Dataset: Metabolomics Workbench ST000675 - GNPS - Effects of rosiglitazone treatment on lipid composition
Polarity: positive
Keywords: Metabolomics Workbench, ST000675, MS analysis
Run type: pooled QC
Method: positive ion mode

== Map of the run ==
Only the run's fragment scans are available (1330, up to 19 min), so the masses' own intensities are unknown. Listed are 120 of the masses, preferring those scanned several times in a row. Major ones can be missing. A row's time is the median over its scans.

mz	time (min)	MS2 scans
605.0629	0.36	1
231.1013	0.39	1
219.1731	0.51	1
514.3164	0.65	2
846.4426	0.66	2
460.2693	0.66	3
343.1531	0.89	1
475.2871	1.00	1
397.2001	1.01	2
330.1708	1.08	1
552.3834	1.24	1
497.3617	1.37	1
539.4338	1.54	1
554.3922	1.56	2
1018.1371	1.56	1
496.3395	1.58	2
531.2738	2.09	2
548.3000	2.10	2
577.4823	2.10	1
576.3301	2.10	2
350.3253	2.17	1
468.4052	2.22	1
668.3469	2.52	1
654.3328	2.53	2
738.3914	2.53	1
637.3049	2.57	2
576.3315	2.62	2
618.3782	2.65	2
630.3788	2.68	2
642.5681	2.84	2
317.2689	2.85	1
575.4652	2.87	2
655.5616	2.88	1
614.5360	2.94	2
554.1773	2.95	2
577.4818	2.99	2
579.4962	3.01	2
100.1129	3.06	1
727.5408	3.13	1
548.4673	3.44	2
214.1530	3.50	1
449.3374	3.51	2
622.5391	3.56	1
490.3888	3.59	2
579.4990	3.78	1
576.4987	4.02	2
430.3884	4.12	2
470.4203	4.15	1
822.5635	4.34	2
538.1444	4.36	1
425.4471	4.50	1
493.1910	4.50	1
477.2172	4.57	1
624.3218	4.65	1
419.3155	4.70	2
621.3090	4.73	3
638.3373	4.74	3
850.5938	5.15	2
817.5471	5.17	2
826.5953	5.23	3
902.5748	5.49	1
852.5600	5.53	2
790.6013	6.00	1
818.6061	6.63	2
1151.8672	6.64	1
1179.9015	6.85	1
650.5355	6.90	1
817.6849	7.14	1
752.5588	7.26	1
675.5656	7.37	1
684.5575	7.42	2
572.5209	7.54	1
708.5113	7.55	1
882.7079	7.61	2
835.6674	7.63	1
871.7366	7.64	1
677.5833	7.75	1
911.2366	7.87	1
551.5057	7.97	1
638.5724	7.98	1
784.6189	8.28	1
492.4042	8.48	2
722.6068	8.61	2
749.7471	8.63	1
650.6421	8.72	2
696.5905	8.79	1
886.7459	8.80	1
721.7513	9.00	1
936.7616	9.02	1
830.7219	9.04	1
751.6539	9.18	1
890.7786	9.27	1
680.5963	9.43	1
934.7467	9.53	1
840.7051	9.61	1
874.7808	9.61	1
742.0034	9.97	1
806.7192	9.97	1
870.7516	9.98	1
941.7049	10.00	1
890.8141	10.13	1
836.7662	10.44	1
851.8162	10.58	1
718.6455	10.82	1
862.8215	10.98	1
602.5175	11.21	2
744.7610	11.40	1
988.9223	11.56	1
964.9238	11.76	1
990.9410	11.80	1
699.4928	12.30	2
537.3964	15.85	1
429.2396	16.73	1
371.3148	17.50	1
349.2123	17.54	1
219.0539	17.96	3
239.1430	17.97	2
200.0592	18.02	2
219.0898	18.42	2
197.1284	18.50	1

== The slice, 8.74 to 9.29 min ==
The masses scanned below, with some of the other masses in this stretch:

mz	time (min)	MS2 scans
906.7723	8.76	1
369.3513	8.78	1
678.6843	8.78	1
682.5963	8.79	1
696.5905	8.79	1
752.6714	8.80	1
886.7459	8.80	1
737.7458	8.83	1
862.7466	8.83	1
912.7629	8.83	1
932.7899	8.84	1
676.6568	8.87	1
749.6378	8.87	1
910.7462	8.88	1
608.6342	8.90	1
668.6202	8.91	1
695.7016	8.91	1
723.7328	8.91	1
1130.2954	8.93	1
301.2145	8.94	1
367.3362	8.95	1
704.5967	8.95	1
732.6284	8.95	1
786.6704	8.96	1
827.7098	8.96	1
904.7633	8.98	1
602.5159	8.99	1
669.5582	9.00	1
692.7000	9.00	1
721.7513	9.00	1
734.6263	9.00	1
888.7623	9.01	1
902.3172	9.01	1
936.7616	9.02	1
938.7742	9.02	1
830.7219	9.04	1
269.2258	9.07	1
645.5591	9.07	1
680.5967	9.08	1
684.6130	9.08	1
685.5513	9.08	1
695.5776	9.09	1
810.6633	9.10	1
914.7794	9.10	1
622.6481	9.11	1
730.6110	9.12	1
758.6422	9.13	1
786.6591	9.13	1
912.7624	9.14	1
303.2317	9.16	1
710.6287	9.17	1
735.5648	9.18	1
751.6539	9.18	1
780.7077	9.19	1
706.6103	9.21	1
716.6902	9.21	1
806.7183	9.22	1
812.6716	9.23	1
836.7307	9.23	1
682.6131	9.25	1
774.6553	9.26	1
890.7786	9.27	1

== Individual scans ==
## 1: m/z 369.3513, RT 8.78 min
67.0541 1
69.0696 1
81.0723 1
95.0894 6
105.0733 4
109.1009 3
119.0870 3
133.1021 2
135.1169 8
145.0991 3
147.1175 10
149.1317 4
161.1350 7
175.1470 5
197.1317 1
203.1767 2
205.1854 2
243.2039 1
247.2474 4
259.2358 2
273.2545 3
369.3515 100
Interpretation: Composition C27H45+; not identified further. A better scan would help confirm this.

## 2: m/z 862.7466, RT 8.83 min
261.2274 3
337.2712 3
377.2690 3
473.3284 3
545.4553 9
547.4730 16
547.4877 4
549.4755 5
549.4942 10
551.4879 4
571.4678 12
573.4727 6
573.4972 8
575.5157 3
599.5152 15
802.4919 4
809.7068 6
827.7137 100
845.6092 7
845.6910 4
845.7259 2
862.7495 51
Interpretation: Likely formula C53H96O7 ([M+NH4]+, ion C53H100NO7+).
Peaks: 545.4553 C35H61O4+; 547.4730 C35H63O4+; 549.4755 C31H65O7+; 573.4727 C33H65O7+; 809.7068 C53H93O5+ (2 H2O + NH3 lost); 827.7137 C53H95O6+ (H2O + NH3 lost); 862.7495 precursor

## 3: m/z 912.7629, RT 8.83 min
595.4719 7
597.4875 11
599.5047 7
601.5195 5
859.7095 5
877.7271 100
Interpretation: Best ion formula, uncertain: C57H102NO7+.
Peaks: 595.4719 C39H63O4+; 597.4875 C39H65O4+; 599.5047 C39H67O4+; 601.5195 C39H69O4+; 877.7271 C57H97O6+ (H2O + NH3 lost)

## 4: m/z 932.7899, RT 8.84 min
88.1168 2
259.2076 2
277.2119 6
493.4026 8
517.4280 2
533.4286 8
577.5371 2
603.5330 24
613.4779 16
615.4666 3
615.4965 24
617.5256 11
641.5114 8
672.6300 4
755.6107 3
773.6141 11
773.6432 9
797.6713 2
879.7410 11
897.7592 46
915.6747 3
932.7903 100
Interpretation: Composition C57H106NO8+; not identified further. Class: Glycerolipids. A better scan would help confirm this.
Peaks: 493.4026 C34H53O2+; 517.4280 C33H57O4+; 603.5330 C39H71O4+; 615.4965 C39H67O5+; 672.6300 C44H82NO3+; 773.6141 C47H83NO7+•; 879.7410 C57H99O6+ (2 H2O + NH3 lost); 897.7592 C57H101O7+ (H2O + NH3 lost); 932.7903 precursor

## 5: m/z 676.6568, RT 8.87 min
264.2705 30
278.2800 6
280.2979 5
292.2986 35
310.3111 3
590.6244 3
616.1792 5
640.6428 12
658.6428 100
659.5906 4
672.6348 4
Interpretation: Composition C44H86NO3+; not identified further. A better scan would help confirm this.

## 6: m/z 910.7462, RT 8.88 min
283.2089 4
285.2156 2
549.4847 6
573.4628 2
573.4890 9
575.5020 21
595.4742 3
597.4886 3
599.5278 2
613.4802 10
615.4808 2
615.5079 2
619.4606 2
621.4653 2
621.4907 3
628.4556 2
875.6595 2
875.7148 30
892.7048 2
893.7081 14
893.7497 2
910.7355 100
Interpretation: Best ion formula, uncertain: C57H100NO7+.
Peaks: 549.4847 C35H65O4+; 573.4890 C37H65O4+; 575.5020 C37H67O4+; 595.4742 C39H63O4+; 597.4886 C39H65O4+; 613.4802 C39H65O5+; 619.4606 C37H63O7+; 621.4907 C41H65O4+; 628.4556 C38H62NO6+; 875.7148 C57H95O6+ (H2O + NH3 lost)

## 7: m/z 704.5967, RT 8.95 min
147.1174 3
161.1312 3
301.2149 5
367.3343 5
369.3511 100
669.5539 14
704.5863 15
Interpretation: Lipid CE 20:5;O (C47H74O3, [M+NH4]+); chains and positions are not fixed.
Peaks: 301.2149 C20H29O2+; 367.3343 C27H43+; 369.3511 C27H45+

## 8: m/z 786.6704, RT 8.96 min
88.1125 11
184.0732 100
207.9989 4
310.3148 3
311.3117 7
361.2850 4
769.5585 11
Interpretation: Tentatively the lipid PE O-41:0 (C46H94NO7P, [M+H-H2O]+).
Peaks: 88.1125 C5H14N+; 184.0732 C5H15NO4P+

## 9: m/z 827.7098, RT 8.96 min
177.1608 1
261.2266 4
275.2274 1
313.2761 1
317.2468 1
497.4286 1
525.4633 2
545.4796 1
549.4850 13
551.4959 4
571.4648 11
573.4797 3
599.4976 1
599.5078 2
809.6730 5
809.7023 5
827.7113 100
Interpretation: Best ion formula, uncertain: C53H95O6+. This ion alone may not settle the call.

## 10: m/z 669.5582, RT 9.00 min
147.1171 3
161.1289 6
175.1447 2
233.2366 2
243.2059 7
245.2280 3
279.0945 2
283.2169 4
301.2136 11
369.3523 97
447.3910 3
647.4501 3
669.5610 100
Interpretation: Appears at about the same time as scan 7, and together they fit one molecule, C47H74O3, as [M+NH4]+ there and [M+H-H2O]+ here. Going by this scan only: Tentatively the lipid CE 18:3 (C45H74O2, [M+Na]+). This ion alone may not settle the call.
Peaks: 301.2136 C18H30NaO2+; 369.3523 C27H45+; 669.5610 precursor

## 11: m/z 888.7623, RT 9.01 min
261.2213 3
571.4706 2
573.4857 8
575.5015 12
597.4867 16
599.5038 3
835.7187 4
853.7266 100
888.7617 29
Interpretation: Likely formula C55H98O7 ([M+NH4]+, ion C55H102NO7+). Class: Glycerolipids.
Peaks: 573.4857 C37H65O4+; 575.5015 C37H67O4+; 835.7187 C55H95O5+ (2 H2O + NH3 lost); 853.7266 C55H97O6+ (H2O + NH3 lost); 888.7617 precursor

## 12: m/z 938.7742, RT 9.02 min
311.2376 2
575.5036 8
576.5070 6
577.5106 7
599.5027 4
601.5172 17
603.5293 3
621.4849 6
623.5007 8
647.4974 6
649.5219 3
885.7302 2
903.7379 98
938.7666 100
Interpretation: Best ion formula, uncertain: C59H102NO7+. What was isolated is the M+2 isotope of that ion.

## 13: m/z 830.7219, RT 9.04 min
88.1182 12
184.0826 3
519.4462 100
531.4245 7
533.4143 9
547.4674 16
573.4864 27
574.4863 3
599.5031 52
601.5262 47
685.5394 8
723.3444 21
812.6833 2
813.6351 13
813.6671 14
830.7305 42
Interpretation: Composition C52H96NO6+; not identified further. A better scan would help confirm this.

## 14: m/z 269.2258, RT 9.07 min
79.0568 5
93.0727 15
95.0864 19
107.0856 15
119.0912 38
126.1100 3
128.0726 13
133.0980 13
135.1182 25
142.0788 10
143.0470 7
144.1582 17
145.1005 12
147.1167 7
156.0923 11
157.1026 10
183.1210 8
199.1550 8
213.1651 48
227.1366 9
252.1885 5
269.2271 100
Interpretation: Best ion formula, uncertain: C20H29+.

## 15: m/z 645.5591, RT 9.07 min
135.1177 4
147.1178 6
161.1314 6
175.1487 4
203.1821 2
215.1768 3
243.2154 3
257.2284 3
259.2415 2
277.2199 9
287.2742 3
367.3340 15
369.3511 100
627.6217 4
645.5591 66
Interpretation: Tentatively the lipid CE 18:4 (C45H72O2, [M+H]+).
Peaks: 147.1178 C11H15+; 367.3340 C27H43+; 369.3511 C27H45+; 645.5591 precursor

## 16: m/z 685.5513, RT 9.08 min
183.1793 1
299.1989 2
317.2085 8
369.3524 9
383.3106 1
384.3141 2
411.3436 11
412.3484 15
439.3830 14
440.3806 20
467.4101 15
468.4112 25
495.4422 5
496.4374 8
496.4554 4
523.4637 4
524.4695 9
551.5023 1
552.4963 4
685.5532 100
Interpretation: Composition C45H74NaO3+; not identified further. This ion alone may not settle the call.

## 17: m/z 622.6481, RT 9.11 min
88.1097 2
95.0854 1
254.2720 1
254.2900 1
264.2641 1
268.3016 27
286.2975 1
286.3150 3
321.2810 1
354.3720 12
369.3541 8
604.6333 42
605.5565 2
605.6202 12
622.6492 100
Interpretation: Likely formula C41H83NO2 ([M+H]+, ion C41H84NO2+). A better scan would help confirm this.
Peaks: 268.3016 C18H38N+; 354.3720 C23H48NO+; 605.6202 C41H81O2+ (NH3 lost); 622.6492 precursor
Chance of each structure for C41H83NO2 [M+H]+: CCCCCCCCCCCCCCCCCCCCCCC(=O)NC(C)C(O)CCCCCCCCCCCCCCC (in silico) (16%); other (84%)

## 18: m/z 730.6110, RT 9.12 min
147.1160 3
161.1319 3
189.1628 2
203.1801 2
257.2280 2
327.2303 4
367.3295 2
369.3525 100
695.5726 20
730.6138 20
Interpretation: Likely the lipid CE 22:6;O (C49H76O3, [M+NH4]+).
Peaks: 327.2303 C22H31O2+; 369.3525 C27H45+; 695.5726 C49H75O2+ (H2O + NH3 lost); 730.6138 precursor

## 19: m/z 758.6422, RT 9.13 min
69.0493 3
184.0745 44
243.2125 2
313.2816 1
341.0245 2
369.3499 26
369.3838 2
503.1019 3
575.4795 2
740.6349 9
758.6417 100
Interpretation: Tentatively the lipid PE O-39:0 (C44H90NO7P, [M+H-H2O]+).
Peaks: 184.0745 C5H15NO4P+; 243.2125 C18H27+; 369.3499 C27H45+; 575.4795 C33H68O5P+ (C11H21NO lost); 740.6349 C44H87NO5P+ (H2O lost); 758.6417 precursor

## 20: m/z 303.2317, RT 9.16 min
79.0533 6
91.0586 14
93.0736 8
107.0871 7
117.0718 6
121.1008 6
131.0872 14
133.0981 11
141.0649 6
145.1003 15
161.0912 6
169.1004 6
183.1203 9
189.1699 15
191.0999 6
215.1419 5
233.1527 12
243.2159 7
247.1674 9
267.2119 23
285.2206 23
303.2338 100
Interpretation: Composition C20H31O2+; not identified further.

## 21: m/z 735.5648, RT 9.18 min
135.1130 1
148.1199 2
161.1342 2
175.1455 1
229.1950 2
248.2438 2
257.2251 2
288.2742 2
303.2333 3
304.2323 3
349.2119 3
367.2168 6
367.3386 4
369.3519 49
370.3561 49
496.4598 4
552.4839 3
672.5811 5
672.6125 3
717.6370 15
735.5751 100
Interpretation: Elutes with scan 18, and together they fit one molecule, C49H76O3, as [M+NH4]+ there and [M+Na]+ here. Likely the lipid CE 22:6;O (C49H76O3, [M+Na]+). This ion alone may not settle the call.
Peaks: 303.2333 C20H31O2+; 349.2119 C22H30NaO2+; 367.3386 C27H43+; 735.5751 precursor

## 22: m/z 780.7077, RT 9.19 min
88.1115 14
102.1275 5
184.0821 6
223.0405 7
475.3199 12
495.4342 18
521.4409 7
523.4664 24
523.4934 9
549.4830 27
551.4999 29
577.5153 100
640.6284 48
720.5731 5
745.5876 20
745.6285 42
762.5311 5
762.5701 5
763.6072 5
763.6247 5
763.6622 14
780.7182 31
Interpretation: Composition C48H94NO6+; not identified further. A better scan would help confirm this.

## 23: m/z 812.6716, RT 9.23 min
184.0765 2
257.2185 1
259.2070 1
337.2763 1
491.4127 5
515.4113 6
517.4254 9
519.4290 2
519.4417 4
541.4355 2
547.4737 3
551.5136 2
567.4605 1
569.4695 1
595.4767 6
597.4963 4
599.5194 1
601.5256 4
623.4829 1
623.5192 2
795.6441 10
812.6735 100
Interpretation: Best ion formula, uncertain: C51H90NO6+. Class: Glycerolipids.
Peaks: 184.0765 C12H10NO+; 259.2070 C18H27O+; 515.4113 C33H55O4+; 517.4254 C33H57O4+; 519.4417 C33H59O4+; 547.4737 C35H63O4+; 567.4605 C34H63O6+; 595.4767 C39H63O4+; 812.6735 precursor

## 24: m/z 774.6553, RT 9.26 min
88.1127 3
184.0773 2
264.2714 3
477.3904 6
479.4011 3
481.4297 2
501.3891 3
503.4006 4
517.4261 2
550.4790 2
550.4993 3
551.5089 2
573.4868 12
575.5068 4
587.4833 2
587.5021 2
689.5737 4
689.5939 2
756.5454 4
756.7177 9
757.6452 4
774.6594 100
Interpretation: Best ion formula, uncertain: C48H88NO6+. A better scan would help confirm this.
Peaks: 481.4297 C33H55NO+•; 503.4006 C31H53NO4+•; 517.4261 C33H57O4+; 551.5089 C38H65NO+•; 573.4868 C37H65O4+; 575.5068 C37H67O4+ (C11H21NO2 lost); 587.5021 C38H67O4+ (C10H21NO2 lost); 689.5737 C43H77O6+ (C5H11N lost); 689.5939 C43H79NO5+•; 774.6594 precursor

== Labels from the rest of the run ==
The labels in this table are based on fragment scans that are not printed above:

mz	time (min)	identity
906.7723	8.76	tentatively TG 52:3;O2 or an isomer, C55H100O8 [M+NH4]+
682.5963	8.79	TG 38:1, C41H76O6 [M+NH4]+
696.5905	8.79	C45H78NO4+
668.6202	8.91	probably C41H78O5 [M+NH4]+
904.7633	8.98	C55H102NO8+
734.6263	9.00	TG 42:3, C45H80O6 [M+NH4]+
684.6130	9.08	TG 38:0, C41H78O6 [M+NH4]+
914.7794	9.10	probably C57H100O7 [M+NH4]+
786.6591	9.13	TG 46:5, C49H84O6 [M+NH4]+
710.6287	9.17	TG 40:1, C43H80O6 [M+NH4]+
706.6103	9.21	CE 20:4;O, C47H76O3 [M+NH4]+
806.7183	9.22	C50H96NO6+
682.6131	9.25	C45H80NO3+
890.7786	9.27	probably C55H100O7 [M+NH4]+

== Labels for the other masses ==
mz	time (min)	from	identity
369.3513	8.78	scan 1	probably C27H45+
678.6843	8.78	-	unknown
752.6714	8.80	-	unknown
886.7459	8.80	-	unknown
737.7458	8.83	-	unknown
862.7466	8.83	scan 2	probably C53H96O7 [M+NH4]+
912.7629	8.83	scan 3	tentatively C57H102NO7+
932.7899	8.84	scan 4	probably C57H106NO8+
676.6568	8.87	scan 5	probably C44H86NO3+
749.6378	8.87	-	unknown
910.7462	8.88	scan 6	tentatively C57H100NO7+
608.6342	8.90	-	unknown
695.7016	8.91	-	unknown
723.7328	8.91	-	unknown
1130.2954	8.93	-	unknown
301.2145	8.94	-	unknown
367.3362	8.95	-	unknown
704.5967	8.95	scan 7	CE 20:5;O, C47H74O3 [M+NH4]+
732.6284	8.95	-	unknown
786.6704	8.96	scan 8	tentatively PE O-41:0, C46H94NO7P [M+H-H2O]+
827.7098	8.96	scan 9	tentatively C53H95O6+
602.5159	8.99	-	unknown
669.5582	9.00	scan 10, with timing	tentatively CE 18:3, C45H74O2 [M+Na]+, though it may just be [M+H-H2O]+ of the molecule that gives 704.5967 (CE 20:5;O)
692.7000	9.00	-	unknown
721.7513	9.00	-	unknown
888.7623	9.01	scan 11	probably C55H98O7 [M+NH4]+
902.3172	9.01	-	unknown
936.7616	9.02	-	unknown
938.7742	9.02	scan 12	perhaps an isotope peak of C59H102NO7+
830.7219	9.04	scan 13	probably C52H96NO6+
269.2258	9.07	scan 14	tentatively C20H29+
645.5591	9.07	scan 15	tentatively CE 18:4, C45H72O2 [M+H]+
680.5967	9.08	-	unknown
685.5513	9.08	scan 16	probably C45H74NaO3+
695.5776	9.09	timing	probably [M+H-H2O]+ of the molecule that gives 730.6110 (likely CE 22:6;O)
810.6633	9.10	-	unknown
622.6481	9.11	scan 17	probably C41H83NO2 [M+H]+
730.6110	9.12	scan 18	likely CE 22:6;O, C49H76O3 [M+NH4]+
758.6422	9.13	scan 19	tentatively PE O-39:0, C44H90NO7P [M+H-H2O]+
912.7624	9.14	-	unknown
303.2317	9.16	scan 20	probably C20H31O2+
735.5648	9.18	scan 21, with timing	probably [M+Na]+ of the molecule that gives 730.6110 (likely CE 22:6;O)
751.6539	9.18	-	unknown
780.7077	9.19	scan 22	probably C48H94NO6+
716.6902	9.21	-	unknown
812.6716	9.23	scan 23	tentatively C51H90NO6+
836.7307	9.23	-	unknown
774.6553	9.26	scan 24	tentatively C48H88NO6+

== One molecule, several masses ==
- At 9.12 min, 3 masses probably come from one molecule, likely CE 22:6;O (C49H76O3): 730.6110 [M+NH4]+, 735.5648 [M+Na]+ and 695.5776 [M+H-H2O]+.